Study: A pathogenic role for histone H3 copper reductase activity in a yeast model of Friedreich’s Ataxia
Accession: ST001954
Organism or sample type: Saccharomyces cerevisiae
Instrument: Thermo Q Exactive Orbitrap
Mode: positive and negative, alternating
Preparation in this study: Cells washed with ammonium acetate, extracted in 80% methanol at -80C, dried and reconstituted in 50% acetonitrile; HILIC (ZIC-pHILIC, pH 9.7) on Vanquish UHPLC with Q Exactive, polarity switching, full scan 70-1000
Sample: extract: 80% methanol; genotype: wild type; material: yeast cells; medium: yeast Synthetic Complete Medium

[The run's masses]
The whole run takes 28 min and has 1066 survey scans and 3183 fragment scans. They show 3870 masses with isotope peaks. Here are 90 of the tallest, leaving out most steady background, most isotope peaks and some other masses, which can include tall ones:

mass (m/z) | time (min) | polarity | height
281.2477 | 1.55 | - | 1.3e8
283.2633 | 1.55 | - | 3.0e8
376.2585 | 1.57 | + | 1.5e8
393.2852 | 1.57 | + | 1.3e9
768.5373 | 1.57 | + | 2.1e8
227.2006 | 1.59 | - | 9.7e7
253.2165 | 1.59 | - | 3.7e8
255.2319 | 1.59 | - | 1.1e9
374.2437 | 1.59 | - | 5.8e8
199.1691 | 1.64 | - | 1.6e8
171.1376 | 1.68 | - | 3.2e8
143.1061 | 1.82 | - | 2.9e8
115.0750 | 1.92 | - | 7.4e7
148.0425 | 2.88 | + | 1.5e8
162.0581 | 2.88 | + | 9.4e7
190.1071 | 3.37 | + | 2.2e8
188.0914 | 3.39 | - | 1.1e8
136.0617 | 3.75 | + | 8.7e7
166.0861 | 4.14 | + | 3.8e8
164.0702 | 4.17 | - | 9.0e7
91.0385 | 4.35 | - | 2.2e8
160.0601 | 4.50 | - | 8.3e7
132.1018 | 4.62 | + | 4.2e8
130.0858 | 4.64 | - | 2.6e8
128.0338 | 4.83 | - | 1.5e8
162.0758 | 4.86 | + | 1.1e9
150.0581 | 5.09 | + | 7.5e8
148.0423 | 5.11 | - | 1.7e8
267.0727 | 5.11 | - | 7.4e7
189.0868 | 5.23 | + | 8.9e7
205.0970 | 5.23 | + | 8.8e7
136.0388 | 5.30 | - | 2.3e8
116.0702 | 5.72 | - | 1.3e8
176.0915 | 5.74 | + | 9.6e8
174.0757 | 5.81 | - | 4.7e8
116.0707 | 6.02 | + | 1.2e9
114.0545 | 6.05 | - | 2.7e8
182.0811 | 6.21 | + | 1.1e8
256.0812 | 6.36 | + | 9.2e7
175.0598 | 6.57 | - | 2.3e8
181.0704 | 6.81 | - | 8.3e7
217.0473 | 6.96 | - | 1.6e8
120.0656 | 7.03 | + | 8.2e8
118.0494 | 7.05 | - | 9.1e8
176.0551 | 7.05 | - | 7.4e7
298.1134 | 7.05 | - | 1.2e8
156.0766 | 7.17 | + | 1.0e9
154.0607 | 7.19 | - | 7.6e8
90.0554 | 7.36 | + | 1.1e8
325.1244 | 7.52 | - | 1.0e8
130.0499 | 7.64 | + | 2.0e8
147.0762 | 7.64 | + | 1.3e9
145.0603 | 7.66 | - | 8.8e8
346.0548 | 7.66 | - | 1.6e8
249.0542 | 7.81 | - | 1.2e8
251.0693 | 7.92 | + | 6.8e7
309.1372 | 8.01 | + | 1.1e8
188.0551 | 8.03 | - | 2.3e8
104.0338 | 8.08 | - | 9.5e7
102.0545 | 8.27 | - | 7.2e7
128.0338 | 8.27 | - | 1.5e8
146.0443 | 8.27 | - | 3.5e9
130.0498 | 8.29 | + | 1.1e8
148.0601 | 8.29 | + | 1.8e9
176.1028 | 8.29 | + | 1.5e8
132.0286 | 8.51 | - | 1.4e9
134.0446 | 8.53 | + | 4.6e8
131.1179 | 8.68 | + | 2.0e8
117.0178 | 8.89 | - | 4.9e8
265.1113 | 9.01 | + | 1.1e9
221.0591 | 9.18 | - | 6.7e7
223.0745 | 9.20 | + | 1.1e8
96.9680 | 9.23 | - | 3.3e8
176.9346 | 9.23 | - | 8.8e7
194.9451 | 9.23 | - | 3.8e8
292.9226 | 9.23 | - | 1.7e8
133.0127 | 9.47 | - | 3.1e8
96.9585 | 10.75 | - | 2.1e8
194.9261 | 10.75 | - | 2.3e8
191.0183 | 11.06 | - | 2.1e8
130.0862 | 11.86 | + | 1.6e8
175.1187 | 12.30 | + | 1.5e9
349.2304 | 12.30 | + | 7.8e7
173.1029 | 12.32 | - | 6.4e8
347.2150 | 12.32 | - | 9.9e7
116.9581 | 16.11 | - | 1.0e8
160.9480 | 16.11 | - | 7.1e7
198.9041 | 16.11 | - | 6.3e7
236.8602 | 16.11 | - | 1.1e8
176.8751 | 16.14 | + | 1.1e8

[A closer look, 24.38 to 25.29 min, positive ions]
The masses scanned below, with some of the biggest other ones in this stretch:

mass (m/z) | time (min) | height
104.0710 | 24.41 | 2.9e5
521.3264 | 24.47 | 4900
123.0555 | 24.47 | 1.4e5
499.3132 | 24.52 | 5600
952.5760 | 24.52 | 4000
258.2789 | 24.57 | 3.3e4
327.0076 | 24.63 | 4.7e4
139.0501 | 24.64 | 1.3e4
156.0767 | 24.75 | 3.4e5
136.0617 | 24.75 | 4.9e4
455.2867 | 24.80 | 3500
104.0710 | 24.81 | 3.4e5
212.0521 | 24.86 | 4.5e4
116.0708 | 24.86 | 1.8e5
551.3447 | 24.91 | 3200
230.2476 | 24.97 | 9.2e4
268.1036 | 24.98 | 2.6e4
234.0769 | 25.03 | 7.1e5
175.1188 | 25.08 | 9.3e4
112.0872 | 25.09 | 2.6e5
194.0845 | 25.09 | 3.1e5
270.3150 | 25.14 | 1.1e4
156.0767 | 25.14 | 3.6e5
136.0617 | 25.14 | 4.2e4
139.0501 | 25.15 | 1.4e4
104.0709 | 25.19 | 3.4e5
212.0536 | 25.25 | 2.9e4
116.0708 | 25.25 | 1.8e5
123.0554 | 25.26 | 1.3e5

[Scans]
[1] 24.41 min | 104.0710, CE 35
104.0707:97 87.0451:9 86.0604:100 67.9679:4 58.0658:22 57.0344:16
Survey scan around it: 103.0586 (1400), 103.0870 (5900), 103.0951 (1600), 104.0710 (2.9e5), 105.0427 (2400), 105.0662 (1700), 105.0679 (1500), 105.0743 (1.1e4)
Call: Tentatively 3-aminoisobutanoic acid, CC(CN)C(=O)O or a related isomer (C4H9NO2, [M+H]+).
Assigned peaks:
  m/z 57.0344 C3H5O+
  m/z 58.0658 C3H8N+
  m/z 86.0604 C4H8NO+
  m/z 87.0451 C4H7O2+
  m/z 104.0707 C4H10NO2+ (precursor)
Chance of each structure for C4H9NO2 [M+H]+:
  3-aminoisobutanoic acid, CC(CN)C(=O)O 40%
  not listed 60%

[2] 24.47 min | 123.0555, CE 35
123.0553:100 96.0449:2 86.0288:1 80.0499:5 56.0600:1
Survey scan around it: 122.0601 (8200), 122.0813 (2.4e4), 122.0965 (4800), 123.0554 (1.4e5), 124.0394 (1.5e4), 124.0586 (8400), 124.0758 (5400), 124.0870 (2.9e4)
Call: C6H7N2O+; most likely C6H6N2O as [M+H]+. No structure assigned.
Assigned peaks:
  m/z 80.0499 C5H6N+
  m/z 96.0449 C5H6NO+
  m/z 123.0553 C6H7N2O+ (precursor)
Chance of each structure for C6H6N2O [M+H]+:
  Nicotinamide, NC(=O)c1cccnc1 21%
  Isonicotinamide, NC(=O)c1ccncc1 9%
  not listed 70%

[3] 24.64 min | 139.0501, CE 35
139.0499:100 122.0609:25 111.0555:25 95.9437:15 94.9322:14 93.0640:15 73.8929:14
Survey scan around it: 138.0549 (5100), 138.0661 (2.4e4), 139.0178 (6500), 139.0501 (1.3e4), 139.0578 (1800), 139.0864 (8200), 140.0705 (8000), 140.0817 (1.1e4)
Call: Tentative composition C6H7N2O2+. The spectrum may be mixed.

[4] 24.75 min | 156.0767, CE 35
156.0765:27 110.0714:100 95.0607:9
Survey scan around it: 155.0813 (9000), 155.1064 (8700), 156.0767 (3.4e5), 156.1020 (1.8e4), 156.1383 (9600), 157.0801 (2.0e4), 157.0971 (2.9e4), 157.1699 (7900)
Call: Tentatively histidine, NC(Cc1c[nH]cn1)C(=O)O or a related isomer (C6H9N3O2, [M+H]+).
Assigned peaks:
  m/z 95.0607 C5H7N2+
  m/z 110.0714 C5H8N3+
  m/z 156.0765 C6H10N3O2+ (precursor)
Chance of each structure for C6H9N3O2 [M+H]+:
  histidine, NC(Cc1c[nH]cn1)C(=O)O 47%
  not listed 53%

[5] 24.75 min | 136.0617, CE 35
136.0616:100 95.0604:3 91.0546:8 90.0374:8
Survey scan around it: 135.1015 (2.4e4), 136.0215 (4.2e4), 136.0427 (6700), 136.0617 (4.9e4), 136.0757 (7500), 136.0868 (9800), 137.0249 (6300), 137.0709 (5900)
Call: Tentative composition C5H6N5+. A better scan would help confirm this. The spectrum may be mixed.

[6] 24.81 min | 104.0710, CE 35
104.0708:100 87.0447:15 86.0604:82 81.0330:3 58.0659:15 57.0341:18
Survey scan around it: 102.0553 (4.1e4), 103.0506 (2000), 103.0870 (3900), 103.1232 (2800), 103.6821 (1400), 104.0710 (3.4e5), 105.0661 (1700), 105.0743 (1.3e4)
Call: Tentatively 3-aminoisobutanoic acid, CC(CN)C(=O)O or a related isomer (C4H9NO2, [M+H]+).
Assigned peaks:
  m/z 57.0341 C3H5O+
  m/z 58.0659 C3H8N+
  m/z 86.0604 C4H8NO+
  m/z 87.0447 C4H7O2+
  m/z 104.0708 C4H10NO2+ (precursor)
Chance of each structure for C4H9NO2 [M+H]+:
  3-aminoisobutanoic acid, CC(CN)C(=O)O 40%
  not listed 60%

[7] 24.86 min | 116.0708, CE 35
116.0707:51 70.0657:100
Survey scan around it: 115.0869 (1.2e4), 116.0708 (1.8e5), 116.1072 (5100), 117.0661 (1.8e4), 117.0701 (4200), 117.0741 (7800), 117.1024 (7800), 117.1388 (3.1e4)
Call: Tentatively Proline, O=C(O)C1CCCN1 or a related isomer (C5H9NO2, [M+H]+).
Assigned peaks:
  m/z 70.0657 C4H8N+
  m/z 116.0707 C5H10NO2+ (precursor)
Chance of each structure for C5H9NO2 [M+H]+:
  Proline, O=C(O)C1CCCN1 46%
  not listed 54%

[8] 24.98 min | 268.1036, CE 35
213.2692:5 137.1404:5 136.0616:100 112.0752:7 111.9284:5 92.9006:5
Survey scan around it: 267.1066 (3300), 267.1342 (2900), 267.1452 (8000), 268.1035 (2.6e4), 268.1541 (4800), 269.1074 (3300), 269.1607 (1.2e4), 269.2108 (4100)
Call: C10H14N5O4+; most likely C10H13N5O4 as [M+H]+. No structure assigned.
Assigned peaks:
  m/z 112.0752 C6H10NO+
  m/z 136.0616 C5H6N5+
Chance of each structure for C10H13N5O4 [M+H]+:
  Adenosine, Nc1ncnc2c1ncn2C1OC(CO)C(O)C1O 18%
  2-(hydroxymethyl)-5-(2-imino-1H-purin-9-yl)oxolane-3,4-diol, N=c1nc2c(c[nH]1)ncn2C1OC(CO)C(O)C1O 4%
  not listed 78%

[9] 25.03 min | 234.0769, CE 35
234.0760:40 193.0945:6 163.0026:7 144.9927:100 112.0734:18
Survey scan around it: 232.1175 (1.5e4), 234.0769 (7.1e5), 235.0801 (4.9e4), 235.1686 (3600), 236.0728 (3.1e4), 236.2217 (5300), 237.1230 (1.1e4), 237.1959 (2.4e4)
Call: C7H17NNaO4S+; most likely C7H17NO4S as [M+Na]+. No structure assigned. Likely class: Organic sulfonic acids and derivatives.
Assigned peaks:
  m/z 112.0734 C4H11NNaO+
  m/z 144.9927 C3H6NaO3S+
  m/z 163.0026 C3H8NaO4S+
  m/z 234.0760 C7H17NNaO4S+ (precursor)
Chance of each structure for C7H17NO4S [M+Na]+:
  C[N+](C)(CCO)CCCS(=O)(=O)[O-] 32%
  not listed 68%

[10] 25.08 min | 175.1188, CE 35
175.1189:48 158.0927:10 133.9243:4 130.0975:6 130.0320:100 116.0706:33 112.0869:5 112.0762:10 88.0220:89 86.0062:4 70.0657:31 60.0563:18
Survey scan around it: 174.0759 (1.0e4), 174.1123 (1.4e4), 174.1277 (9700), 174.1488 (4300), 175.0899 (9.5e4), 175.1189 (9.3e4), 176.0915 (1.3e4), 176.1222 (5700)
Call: Tentatively Arginine, NC(N)=NCCCC(N)C(=O)O (C6H14N4O2, [M+H]+). Some main peaks are unassigned, so the spectrum may be mixed. The spectrum may be mixed.

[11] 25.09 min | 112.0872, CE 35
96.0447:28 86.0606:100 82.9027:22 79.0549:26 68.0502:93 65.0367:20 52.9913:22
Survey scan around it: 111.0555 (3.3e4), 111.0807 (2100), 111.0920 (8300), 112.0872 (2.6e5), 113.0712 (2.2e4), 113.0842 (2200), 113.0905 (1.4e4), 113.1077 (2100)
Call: Tentative composition C5H10N3+. The call may need more than this one scan. Some main peaks are unassigned, so the spectrum may be mixed.

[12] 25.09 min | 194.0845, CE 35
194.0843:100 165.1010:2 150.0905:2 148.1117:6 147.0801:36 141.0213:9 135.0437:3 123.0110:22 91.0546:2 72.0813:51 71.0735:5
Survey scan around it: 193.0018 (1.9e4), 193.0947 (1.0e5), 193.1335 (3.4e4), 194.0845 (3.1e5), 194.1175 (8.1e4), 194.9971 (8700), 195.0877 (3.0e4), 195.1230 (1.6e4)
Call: Tentative composition C7H16NO3S+.
Assigned peaks:
  m/z 72.0813 C4H10N+
  m/z 123.0110 C3H7O3S+
  m/z 194.0843 C7H16NO3S+ (precursor)

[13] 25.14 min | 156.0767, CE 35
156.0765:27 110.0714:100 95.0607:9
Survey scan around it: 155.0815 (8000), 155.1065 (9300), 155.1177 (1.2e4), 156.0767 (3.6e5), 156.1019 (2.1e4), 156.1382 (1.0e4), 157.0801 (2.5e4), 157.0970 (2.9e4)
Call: Likely histidine, NC(Cc1c[nH]cn1)C(=O)O or a close isomer (C6H9N3O2, [M+H]+).
Assigned peaks:
  m/z 95.0607 C5H7N2+
  m/z 110.0714 C5H8N3+
  m/z 156.0765 C6H10N3O2+ (precursor)
Chance of each structure for C6H9N3O2 [M+H]+:
  histidine, NC(Cc1c[nH]cn1)C(=O)O 45%
  not listed 55%

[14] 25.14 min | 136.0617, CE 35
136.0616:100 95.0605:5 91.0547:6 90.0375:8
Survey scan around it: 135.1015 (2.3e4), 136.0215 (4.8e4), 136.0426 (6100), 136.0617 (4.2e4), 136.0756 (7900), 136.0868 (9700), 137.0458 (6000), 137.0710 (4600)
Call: Tentative composition C5H6N5+. A better scan would help confirm this. The spectrum may be mixed.

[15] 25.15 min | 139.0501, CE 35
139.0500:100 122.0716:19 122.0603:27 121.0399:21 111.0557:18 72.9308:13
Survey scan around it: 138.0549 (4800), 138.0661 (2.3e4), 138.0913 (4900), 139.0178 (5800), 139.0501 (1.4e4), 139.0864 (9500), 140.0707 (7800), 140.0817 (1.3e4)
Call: C6H7N2O2+; most likely C6H6N2O2 as [M+H]+. No structure assigned. The spectrum may be mixed.

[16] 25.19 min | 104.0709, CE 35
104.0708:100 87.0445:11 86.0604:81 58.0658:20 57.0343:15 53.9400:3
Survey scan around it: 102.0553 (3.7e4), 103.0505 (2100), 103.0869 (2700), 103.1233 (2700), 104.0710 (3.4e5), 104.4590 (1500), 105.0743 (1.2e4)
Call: Tentatively 3-aminoisobutanoic acid, CC(CN)C(=O)O or a related isomer (C4H9NO2, [M+H]+).
Assigned peaks:
  m/z 57.0343 C3H5O+
  m/z 58.0658 C3H8N+
  m/z 86.0604 C4H8NO+
  m/z 87.0445 C4H7O2+
  m/z 104.0708 C4H10NO2+ (precursor)
Chance of each structure for C4H9NO2 [M+H]+:
  3-aminoisobutanoic acid, CC(CN)C(=O)O 40%
  not listed 60%

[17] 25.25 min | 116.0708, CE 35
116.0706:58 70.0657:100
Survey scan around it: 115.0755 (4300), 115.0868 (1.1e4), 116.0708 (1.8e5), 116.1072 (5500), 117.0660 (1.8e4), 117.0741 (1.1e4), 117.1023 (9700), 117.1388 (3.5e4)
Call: Tentatively Proline, O=C(O)C1CCCN1 or a related isomer (C5H9NO2, [M+H]+).
Assigned peaks:
  m/z 70.0657 C4H8N+
  m/z 116.0706 C5H10NO2+ (precursor)
Chance of each structure for C5H9NO2 [M+H]+:
  Proline, O=C(O)C1CCCN1 46%
  not listed 54%

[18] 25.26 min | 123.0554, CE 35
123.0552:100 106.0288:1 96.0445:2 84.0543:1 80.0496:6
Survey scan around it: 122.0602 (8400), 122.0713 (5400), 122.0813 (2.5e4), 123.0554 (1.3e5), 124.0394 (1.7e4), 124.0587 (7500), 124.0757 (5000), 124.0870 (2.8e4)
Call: Tentatively Nicotinamide, NC(=O)c1cccnc1 (C6H6N2O, [M+H]+).
Assigned peaks:
  m/z 80.0496 C5H6N+
  m/z 96.0445 C5H6NO+
  m/z 106.0288 C6H4NO+
  m/z 123.0552 C6H7N2O+ (precursor)
Chance of each structure for C6H6N2O [M+H]+:
  Nicotinamide, NC(=O)c1cccnc1 65%
  not listed 35%

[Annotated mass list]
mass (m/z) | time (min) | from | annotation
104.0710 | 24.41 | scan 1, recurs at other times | tentatively 3-aminoisobutanoic acid or an isomer, C4H9NO2 [M+H]+ (perhaps background, or a peak's tail)
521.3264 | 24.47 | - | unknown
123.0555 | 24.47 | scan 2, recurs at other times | probably C6H6N2O [M+H]+ (perhaps background, or a peak's tail)
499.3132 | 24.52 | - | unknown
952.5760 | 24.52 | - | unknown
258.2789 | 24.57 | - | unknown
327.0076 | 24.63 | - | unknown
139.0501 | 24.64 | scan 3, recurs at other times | tentatively C6H7N2O2+ (the spectrum may be mixed) (perhaps background, or a peak's tail)
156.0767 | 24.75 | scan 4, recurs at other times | tentatively histidine or an isomer, C6H9N3O2 [M+H]+ (perhaps background, or a peak's tail)
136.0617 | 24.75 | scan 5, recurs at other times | tentatively C5H6N5+ (the spectrum may be mixed) (perhaps background, or a peak's tail)
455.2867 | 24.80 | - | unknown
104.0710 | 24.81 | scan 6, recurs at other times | tentatively 3-aminoisobutanoic acid or an isomer, C4H9NO2 [M+H]+ (perhaps background, or a peak's tail)
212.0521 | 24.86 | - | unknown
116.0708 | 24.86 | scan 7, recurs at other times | tentatively Proline or an isomer, C5H9NO2 [M+H]+ (perhaps background, or a peak's tail)
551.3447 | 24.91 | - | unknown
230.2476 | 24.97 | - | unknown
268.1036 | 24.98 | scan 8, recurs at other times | probably C10H13N5O4 [M+H]+ (perhaps background, or a peak's tail)
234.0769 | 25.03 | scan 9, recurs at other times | probably C7H17NO4S [M+Na]+ (perhaps background, or a peak's tail)
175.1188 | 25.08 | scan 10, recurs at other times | tentatively Arginine, C6H14N4O2 [M+H]+ (the spectrum may be mixed) (perhaps background, or a peak's tail)
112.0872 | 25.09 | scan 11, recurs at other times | tentatively C5H10N3+ (the spectrum may be mixed) (perhaps background, or a peak's tail)
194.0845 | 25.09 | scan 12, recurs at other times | tentatively C7H16NO3S+ (perhaps background, or a peak's tail)
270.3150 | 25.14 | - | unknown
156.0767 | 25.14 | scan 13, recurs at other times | likely histidine or an isomer, C6H9N3O2 [M+H]+ (perhaps background, or a peak's tail)
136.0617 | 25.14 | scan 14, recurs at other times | tentatively C5H6N5+ (the spectrum may be mixed) (perhaps background, or a peak's tail)
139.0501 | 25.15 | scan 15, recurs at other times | probably C6H6N2O2 [M+H]+ (the spectrum may be mixed) (perhaps background, or a peak's tail)
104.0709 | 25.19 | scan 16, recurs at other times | tentatively 3-aminoisobutanoic acid or an isomer, C4H9NO2 [M+H]+ (perhaps background, or a peak's tail)
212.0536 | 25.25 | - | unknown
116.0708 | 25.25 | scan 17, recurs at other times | tentatively Proline or an isomer, C5H9NO2 [M+H]+ (perhaps background, or a peak's tail)
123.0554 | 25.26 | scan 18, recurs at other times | tentatively Nicotinamide, C6H6N2O [M+H]+ (perhaps background, or a peak's tail)